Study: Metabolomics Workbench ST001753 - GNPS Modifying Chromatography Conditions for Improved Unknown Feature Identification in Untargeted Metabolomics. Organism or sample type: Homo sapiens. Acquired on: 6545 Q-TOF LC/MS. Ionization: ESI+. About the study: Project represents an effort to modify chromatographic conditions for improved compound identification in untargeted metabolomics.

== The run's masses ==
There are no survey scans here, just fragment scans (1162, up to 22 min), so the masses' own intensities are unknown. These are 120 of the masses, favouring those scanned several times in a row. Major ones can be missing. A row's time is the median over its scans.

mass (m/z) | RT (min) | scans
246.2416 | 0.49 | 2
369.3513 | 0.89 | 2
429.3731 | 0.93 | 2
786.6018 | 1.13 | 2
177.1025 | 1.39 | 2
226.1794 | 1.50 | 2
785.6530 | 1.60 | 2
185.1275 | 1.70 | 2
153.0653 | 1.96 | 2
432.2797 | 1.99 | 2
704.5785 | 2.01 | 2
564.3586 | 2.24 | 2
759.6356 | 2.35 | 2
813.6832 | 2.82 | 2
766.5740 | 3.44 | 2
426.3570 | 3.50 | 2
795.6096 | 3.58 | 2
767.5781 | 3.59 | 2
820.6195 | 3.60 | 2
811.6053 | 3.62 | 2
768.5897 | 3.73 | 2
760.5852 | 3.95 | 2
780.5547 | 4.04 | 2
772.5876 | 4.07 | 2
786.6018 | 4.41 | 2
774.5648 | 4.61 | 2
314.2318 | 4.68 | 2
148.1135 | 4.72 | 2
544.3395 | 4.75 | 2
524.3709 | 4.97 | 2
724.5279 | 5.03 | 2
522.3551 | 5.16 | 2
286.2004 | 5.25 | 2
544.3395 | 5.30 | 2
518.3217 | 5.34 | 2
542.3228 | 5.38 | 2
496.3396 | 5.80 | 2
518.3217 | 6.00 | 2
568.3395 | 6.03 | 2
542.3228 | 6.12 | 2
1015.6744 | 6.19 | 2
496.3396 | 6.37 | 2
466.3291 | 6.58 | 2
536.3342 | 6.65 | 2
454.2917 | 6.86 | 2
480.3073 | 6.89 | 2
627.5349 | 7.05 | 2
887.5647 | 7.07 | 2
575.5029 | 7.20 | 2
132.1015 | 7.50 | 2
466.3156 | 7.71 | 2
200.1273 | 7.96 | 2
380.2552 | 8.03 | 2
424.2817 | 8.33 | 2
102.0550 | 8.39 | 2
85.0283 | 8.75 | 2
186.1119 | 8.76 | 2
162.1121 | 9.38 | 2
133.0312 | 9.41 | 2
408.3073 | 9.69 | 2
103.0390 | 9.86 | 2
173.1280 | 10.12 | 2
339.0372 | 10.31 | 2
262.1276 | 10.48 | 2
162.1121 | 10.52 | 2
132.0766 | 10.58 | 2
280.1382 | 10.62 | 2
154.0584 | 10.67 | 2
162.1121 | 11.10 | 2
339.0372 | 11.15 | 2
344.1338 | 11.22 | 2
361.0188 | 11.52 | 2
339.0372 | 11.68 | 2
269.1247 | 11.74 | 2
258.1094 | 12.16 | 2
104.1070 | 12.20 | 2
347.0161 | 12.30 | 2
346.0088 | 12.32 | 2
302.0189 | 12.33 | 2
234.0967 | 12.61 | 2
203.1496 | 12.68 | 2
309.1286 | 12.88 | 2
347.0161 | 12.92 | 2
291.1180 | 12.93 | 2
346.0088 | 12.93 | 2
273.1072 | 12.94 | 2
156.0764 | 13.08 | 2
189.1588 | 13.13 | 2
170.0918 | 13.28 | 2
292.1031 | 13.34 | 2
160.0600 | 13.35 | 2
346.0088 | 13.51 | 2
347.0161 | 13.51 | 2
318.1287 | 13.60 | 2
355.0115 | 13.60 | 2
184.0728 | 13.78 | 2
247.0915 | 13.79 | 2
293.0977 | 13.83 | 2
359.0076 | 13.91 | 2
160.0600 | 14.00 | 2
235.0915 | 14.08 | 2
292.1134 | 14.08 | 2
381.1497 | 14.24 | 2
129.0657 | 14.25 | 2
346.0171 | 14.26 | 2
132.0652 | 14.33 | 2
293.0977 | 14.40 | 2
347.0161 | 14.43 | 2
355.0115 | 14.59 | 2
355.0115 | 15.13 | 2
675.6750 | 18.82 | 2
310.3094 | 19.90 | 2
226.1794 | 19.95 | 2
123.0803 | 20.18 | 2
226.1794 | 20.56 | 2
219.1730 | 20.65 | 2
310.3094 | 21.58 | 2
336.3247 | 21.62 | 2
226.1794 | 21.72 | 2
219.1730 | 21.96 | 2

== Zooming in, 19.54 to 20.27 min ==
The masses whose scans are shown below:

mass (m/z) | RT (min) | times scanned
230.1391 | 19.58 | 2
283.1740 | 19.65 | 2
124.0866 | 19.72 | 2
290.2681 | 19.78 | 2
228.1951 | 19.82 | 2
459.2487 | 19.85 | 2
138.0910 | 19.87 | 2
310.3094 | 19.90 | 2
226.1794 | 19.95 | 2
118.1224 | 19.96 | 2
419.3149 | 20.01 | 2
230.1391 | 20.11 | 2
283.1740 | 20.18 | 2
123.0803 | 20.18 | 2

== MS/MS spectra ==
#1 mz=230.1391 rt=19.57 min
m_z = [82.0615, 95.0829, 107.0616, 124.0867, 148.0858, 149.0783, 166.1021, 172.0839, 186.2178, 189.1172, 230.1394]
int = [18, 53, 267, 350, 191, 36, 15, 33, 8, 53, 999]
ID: Composition C12H16N5+; not identified further. Estimated probability 0.92. Likely class: Diazines. A better scan would help confirm this.
Peaks: 230.1394 precursor | 148.0858 C8H10N3+ loss of C4H6N2 | 124.0867 C6H10N3+

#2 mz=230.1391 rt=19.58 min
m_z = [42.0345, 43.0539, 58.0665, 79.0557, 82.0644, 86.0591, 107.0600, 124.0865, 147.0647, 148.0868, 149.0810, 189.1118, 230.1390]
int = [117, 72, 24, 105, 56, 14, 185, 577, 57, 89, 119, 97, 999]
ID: Composition C12H16N5+; not identified further. Estimated probability 0.94. Likely class: Diazines.
Peaks: 230.1390 precursor | 149.0810 C7H9N4+ loss of C5H7N | 148.0868 C8H10N3+ loss of C4H6N2 | 124.0865 C6H10N3+ | 107.0600 C6H7N2+ | 82.0644 C5H8N+ | 43.0539 C3H7+ | 42.0345 C2H4N+

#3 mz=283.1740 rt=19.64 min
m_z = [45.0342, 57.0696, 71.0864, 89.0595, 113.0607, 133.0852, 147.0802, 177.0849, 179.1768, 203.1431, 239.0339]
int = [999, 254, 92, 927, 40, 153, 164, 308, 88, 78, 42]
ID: [M+H]+ of C12H26O7: Hexaethylene glycol, OCCOCCOCCOCCOCCOCCO, or an isomer much like it. Estimated probability 0.93. Likely class: Organooxygen compounds.
Peaks: 147.0802 C10H11O+ | 133.0852 C6H13O3+ | 89.0595 C4H9O2+ | 71.0864 C5H11+ | 57.0696 C4H9+ | 45.0342 C2H5O+
Chance of each structure for C12H26O7 [M+H]+: Hexaethylene glycol, OCCOCCOCCOCCOCCOCCO, p=47% | other, p=53%

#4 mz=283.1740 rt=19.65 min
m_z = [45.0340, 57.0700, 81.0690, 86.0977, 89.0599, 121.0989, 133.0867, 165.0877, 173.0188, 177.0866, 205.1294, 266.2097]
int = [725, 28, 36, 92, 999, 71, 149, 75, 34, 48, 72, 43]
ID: Tentative formulas, best first: C12H27O7+ 0.65. Top candidate: [M+H]+ of C12H26O7. Under C12H27O7+: assigned ions: 133.0867 C6H13O3+, 89.0599 C4H9O2+, 45.0340 C2H5O+. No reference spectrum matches.

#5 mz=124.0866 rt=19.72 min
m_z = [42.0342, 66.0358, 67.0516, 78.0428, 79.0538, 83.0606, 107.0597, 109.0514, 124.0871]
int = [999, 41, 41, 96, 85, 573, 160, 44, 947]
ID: Composition C6H10N3+; not identified further. Estimated probability 1.00.
Peaks: 124.0871 precursor | 107.0597 C6H7N2+ loss of NH3 | 83.0606 C4H7N2+ loss of C2H3N | 42.0342 C2H4N+ loss of C4H6N2

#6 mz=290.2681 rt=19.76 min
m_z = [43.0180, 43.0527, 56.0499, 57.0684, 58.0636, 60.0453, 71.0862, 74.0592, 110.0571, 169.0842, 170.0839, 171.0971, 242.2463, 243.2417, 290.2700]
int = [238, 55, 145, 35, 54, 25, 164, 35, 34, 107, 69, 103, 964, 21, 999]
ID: C16H36NO3+; most likely C16H35NO3 as [M+H]+. No structure assigned. Estimated probability 0.81.
Peaks: 290.2700 precursor | 242.2463 C15H32NO+ loss of CH4O2 | 71.0862 C5H11+ | 56.0499 C3H6N+ | 43.0180 C2H3O+

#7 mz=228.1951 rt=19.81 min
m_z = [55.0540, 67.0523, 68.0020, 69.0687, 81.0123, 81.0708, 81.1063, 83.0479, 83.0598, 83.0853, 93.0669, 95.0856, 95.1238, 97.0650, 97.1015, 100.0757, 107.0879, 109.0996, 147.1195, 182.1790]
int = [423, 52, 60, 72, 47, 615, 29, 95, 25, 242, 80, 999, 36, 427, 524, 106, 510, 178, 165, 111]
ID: C13H26NO2+; most likely C13H25NO2 as [M+H]+. No structure assigned. Estimated probability 0.80.
Peaks: 100.0757 C5H10NO+ | 97.1015 C7H13+ | 97.0650 C6H9O+ | 95.0856 C7H11+ | 83.0853 C6H11+ | 55.0540 C4H7+

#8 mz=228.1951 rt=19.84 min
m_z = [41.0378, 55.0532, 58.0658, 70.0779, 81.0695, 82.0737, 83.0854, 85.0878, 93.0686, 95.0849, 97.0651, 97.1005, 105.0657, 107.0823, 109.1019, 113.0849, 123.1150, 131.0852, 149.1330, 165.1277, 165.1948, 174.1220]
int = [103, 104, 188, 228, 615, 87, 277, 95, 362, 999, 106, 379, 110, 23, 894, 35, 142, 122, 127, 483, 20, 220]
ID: Composition C13H26NO2+; not identified further. Estimated probability 1.00.
Peaks: 165.1277 C11H17O+ | 149.1330 C11H17+ | 109.1019 C8H13+ | 97.1005 C7H13+ | 97.0651 C6H9O+ | 95.0849 C7H11+ | 83.0854 C6H11+ | 81.0695 C6H9+ | 58.0658 C3H8N+ | 55.0532 C4H7+ | 41.0378 C3H5+

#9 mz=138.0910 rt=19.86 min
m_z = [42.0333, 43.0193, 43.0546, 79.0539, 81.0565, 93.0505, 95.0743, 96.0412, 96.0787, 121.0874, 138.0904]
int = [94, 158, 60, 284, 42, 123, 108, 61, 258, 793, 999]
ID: Composition C8H12NO+; not identified further. A better scan would help confirm this. Estimated probability 0.98.
Peaks: 138.0904 precursor | 121.0874 C8H11N+• | 79.0539 C6H7+ loss of C2H5NO | 43.0546 C3H7+ loss of C5H5NO | 42.0333 C2H4N+ loss of C6H8O
Chance of each structure: 2,4,6-Trimethylpyridine 1-oxide, Cc1cc(C)[n+]([O-])c(C)c1 as [M+H]+, p=23% | 1-hydroxy-2,4,5-trimethylpyridin-1-ium, Cc1cc(C)[n+](O)cc1C as [M]+, p=12% | 1-hydroxy-2,3,6-trimethylpyridin-1-ium, Cc1ccc(C)[n+](O)c1C as [M]+, p=9% | 1-hydroxy-2,3,4-trimethylpyridin-1-ium, Cc1cc[n+](O)c(C)c1C as [M]+, p=6% | 2,3,5-trimethyl-1-oxidopyridin-1-ium, Cc1cc(C)c(C)[n+]([O-])c1 as [M+H]+, p=4% | other, p=46%

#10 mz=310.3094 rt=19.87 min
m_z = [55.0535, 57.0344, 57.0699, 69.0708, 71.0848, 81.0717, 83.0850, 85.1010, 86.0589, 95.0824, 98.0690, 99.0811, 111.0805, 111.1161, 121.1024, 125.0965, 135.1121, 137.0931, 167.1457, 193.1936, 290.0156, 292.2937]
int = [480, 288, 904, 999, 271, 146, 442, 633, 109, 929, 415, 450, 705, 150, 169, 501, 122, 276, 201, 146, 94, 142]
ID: C20H40NO+; most likely C20H39NO as [M+H]+. No structure assigned. Estimated probability 0.81.
Peaks: 125.0965 C8H13O+ | 111.1161 C8H15+ | 111.0805 C7H11O+ | 99.0811 C6H11O+ | 86.0589 C4H8NO+ | 85.1010 C6H13+ | 83.0850 C6H11+ | 71.0848 C5H11+ | 57.0699 C4H9+ | 55.0535 C4H7+

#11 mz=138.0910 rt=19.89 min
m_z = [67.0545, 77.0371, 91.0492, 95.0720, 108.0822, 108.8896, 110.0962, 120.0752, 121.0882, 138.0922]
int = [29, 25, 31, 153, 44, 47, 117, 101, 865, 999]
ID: C8H12NO+; most likely C8H11NO as [M+H]+. No structure assigned. Estimated probability 0.73.
Peaks: 138.0922 precursor | 121.0882 C8H11N+• | 110.0962 C7H12N+ loss of CO
Chance of each structure: 2,4,6-Trimethylpyridine 1-oxide, Cc1cc(C)[n+]([O-])c(C)c1 as [M+H]+, p=13% | 1-hydroxy-2,4,5-trimethylpyridin-1-ium, Cc1cc(C)[n+](O)cc1C as [M]+, p=13% | 1-hydroxy-2,3,6-trimethylpyridin-1-ium, Cc1ccc(C)[n+](O)c1C as [M]+, p=9% | 1-hydroxy-2,3,4-trimethylpyridin-1-ium, Cc1cc[n+](O)c(C)c1C as [M]+, p=7% | 2,3,5-trimethyl-1-oxidopyridin-1-ium, Cc1cc(C)c(C)[n+]([O-])c1 as [M+H]+, p=4% | other, p=54%

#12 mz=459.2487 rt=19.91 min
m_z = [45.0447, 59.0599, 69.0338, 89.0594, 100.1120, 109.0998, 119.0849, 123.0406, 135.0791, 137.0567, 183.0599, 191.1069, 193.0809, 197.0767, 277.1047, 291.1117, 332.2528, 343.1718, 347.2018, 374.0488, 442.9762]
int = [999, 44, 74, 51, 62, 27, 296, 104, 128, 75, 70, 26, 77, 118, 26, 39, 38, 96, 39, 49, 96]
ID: By mass alone: 119.0849 C9H11+, 100.1120 C6H14N+, 89.0594 C4H9O2+, 69.0338 C4H5O+. No confident formula. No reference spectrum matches.

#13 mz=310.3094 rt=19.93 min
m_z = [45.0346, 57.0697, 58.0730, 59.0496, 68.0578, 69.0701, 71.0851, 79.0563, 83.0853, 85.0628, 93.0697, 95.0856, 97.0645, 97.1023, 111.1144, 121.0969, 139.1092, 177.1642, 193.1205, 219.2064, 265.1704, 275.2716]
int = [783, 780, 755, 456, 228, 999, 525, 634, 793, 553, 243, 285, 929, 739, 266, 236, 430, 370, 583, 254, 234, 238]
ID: Composition C20H40NO+; not identified further.

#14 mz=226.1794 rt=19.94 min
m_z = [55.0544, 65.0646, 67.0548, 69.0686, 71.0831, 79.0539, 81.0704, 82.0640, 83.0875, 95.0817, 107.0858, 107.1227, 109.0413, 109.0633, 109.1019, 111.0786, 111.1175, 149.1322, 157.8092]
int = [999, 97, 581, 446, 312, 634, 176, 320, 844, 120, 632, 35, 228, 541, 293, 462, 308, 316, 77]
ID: Best ion formula, uncertain: C13H24NO2+. Estimated probability 0.85.
Peaks: 149.1322 C11H17+ loss of C2H7NO2 | 111.1175 C8H15+ | 109.1019 C8H13+ | 107.0858 C8H11+ | 82.0640 C5H8N+ | 81.0704 C6H9+ | 79.0539 C6H7+ | 67.0548 C5H7+ | 55.0544 C4H7+

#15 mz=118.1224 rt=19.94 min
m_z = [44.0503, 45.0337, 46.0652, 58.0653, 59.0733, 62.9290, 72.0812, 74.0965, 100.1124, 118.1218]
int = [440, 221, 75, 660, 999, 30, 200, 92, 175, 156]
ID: [M+H]+ of C6H15NO, probably N,N-Diethylethanolamine, CCN(CC)CCO. Estimated probability 0.80. Likely class: Organonitrogen compounds.
Peaks: 118.1218 precursor | 100.1124 C6H14N+ loss of H2O | 74.0965 C4H12N+ loss of C2H4O | 72.0812 C4H10N+ loss of C2H6O | 58.0653 C3H8N+ loss of C3H8O | 46.0652 C2H8N+ loss of C4H8O | 45.0337 C2H5O+ loss of C4H11N | 44.0503 C2H6N+ loss of C4H10O
Chance of each structure for C6H15NO [M+H]+: N,N-Diethylethanolamine, CCN(CC)CCO, p=80% | other, p=20%

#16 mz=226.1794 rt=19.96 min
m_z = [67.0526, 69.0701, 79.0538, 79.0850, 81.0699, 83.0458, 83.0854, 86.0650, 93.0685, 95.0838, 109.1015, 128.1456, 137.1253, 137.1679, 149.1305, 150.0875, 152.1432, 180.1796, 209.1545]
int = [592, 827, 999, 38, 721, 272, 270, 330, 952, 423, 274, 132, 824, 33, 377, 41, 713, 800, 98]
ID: Composition C13H24NO2+; not identified further.

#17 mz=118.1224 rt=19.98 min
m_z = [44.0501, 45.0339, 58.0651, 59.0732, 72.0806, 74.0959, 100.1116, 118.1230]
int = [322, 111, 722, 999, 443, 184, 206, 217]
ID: [M+H]+ of C6H15NO, probably N,N-Diethylethanolamine, CCN(CC)CCO. Estimated probability 0.80. Likely class: Organonitrogen compounds.
Peaks: 118.1230 precursor | 100.1116 C6H14N+ loss of H2O | 74.0959 C4H12N+ loss of C2H4O | 72.0806 C4H10N+ loss of C2H6O | 58.0651 C3H8N+ loss of C3H8O | 45.0339 C2H5O+ loss of C4H11N | 44.0501 C2H6N+ loss of C4H10O
Chance of each structure for C6H15NO [M+H]+: N,N-Diethylethanolamine, CCN(CC)CCO, p=80% | other, p=20%

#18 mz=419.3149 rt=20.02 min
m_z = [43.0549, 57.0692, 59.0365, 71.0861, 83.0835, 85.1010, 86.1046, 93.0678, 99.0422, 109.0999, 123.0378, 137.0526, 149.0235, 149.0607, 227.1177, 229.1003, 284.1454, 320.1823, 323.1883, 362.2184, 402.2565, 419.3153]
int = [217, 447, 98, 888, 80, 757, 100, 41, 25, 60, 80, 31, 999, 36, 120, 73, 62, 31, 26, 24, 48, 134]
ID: C26H43O4+; most likely C26H42O4 as [M+H]+. No structure assigned. Estimated probability 0.95. Likely class: Benzene and substituted derivatives.
Peaks: 419.3153 precursor | 149.0235 C8H5O3+ | 85.1010 C6H13+ | 71.0861 C5H11+ | 57.0692 C4H9+ | 43.0549 C3H7+

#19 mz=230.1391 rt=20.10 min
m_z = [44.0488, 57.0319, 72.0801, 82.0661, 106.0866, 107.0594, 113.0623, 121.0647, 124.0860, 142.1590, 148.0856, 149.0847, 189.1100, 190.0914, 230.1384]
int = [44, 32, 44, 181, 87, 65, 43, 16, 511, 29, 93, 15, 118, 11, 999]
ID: Composition C12H16N5+; not identified further. Estimated probability 0.98. Likely class: Diazines. A better scan would help confirm this.
Peaks: 230.1384 precursor | 124.0860 C6H10N3+ | 107.0594 C6H7N2+ | 72.0801 C4H10N+ | 44.0488 C2H6N+

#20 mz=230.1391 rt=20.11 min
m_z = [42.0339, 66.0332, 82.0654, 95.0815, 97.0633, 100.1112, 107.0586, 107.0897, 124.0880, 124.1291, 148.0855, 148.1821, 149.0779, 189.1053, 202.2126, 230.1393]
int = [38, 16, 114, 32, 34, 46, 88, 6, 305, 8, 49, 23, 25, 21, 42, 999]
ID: Composition C12H16N5+; not identified further. A better scan would help confirm this.

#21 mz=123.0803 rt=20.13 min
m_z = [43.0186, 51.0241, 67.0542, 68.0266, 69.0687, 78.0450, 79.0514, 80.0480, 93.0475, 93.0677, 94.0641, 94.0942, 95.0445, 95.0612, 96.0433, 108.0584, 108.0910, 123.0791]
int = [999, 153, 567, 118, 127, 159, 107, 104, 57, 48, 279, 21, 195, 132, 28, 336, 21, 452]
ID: Best ion formula, uncertain: C8H11O+. A better scan would help confirm this.

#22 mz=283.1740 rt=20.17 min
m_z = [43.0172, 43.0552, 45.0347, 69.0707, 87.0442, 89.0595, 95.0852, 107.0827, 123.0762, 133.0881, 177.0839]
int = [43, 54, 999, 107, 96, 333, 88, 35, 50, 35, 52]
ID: Best ion formula, uncertain: C12H27O7+. This spectrum alone may not be enough to confirm it.

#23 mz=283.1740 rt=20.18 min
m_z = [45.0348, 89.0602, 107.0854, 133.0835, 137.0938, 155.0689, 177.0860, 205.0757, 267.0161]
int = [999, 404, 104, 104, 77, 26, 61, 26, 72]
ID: By mass alone: 107.0854 C8H11+, 89.0602 C4H9O2+. No confident formula. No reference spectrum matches.

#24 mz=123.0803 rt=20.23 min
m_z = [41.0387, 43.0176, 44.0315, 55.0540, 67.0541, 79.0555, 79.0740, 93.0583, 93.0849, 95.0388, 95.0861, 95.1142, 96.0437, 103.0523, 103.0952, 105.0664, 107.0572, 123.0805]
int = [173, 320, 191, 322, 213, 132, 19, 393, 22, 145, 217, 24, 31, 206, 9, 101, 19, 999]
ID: Best ion formula, uncertain: C8H11O+. Estimated probability 0.82.
Peaks: 123.0805 precursor | 95.0861 C7H11+ loss of CO | 67.0541 C5H7+ loss of C3H4O | 55.0540 C4H7+ loss of C4H4O | 43.0176 C2H3O+ loss of C6H8 | 41.0387 C3H5+ loss of C5H6O
Chance of each structure for C8H10O [M+H]+: 4-methyl-3,4-dihydro-2H-cyclopenta[b]furan, CC1C=CC2=C1CCO2, p=13% | 2,3-dihydrooxonine, C1=CC=COCCC=C1, p=4% | other, p=83%

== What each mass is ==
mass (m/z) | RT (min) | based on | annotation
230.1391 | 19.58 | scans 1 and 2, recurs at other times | probably C12H16N5+ (perhaps background, or a peak's tail)
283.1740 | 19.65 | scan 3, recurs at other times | Hexaethylene glycol or an isomer, C12H26O7 [M+H]+, usually a lab contaminant (perhaps background, or a peak's tail)
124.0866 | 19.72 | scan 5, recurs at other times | C6H10N3+ (perhaps background, or a peak's tail)
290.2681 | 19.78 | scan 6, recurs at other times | probably C16H35NO3 [M+H]+ (perhaps background, or a peak's tail)
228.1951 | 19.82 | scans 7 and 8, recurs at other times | probably C13H25NO2 [M+H]+ (perhaps background, or a peak's tail)
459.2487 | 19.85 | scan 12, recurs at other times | unknown (perhaps background, or a peak's tail)
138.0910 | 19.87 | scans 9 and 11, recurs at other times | probably C8H11NO [M+H]+ (perhaps background, or a peak's tail)
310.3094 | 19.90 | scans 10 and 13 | probably C20H39NO [M+H]+
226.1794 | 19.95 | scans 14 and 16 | tentatively C13H24NO2+
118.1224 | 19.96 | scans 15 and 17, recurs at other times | likely N,N-Diethylethanolamine, C6H15NO [M+H]+, usually a lab contaminant (perhaps background, or a peak's tail)
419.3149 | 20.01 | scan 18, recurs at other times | probably C26H42O4 [M+H]+ (perhaps background, or a peak's tail)
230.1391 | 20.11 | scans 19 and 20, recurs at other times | probably C12H16N5+ (perhaps background, or a peak's tail)
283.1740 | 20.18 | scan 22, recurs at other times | tentatively C12H27O7+ (perhaps background, or a peak's tail)
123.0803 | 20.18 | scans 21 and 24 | tentatively C8H11O+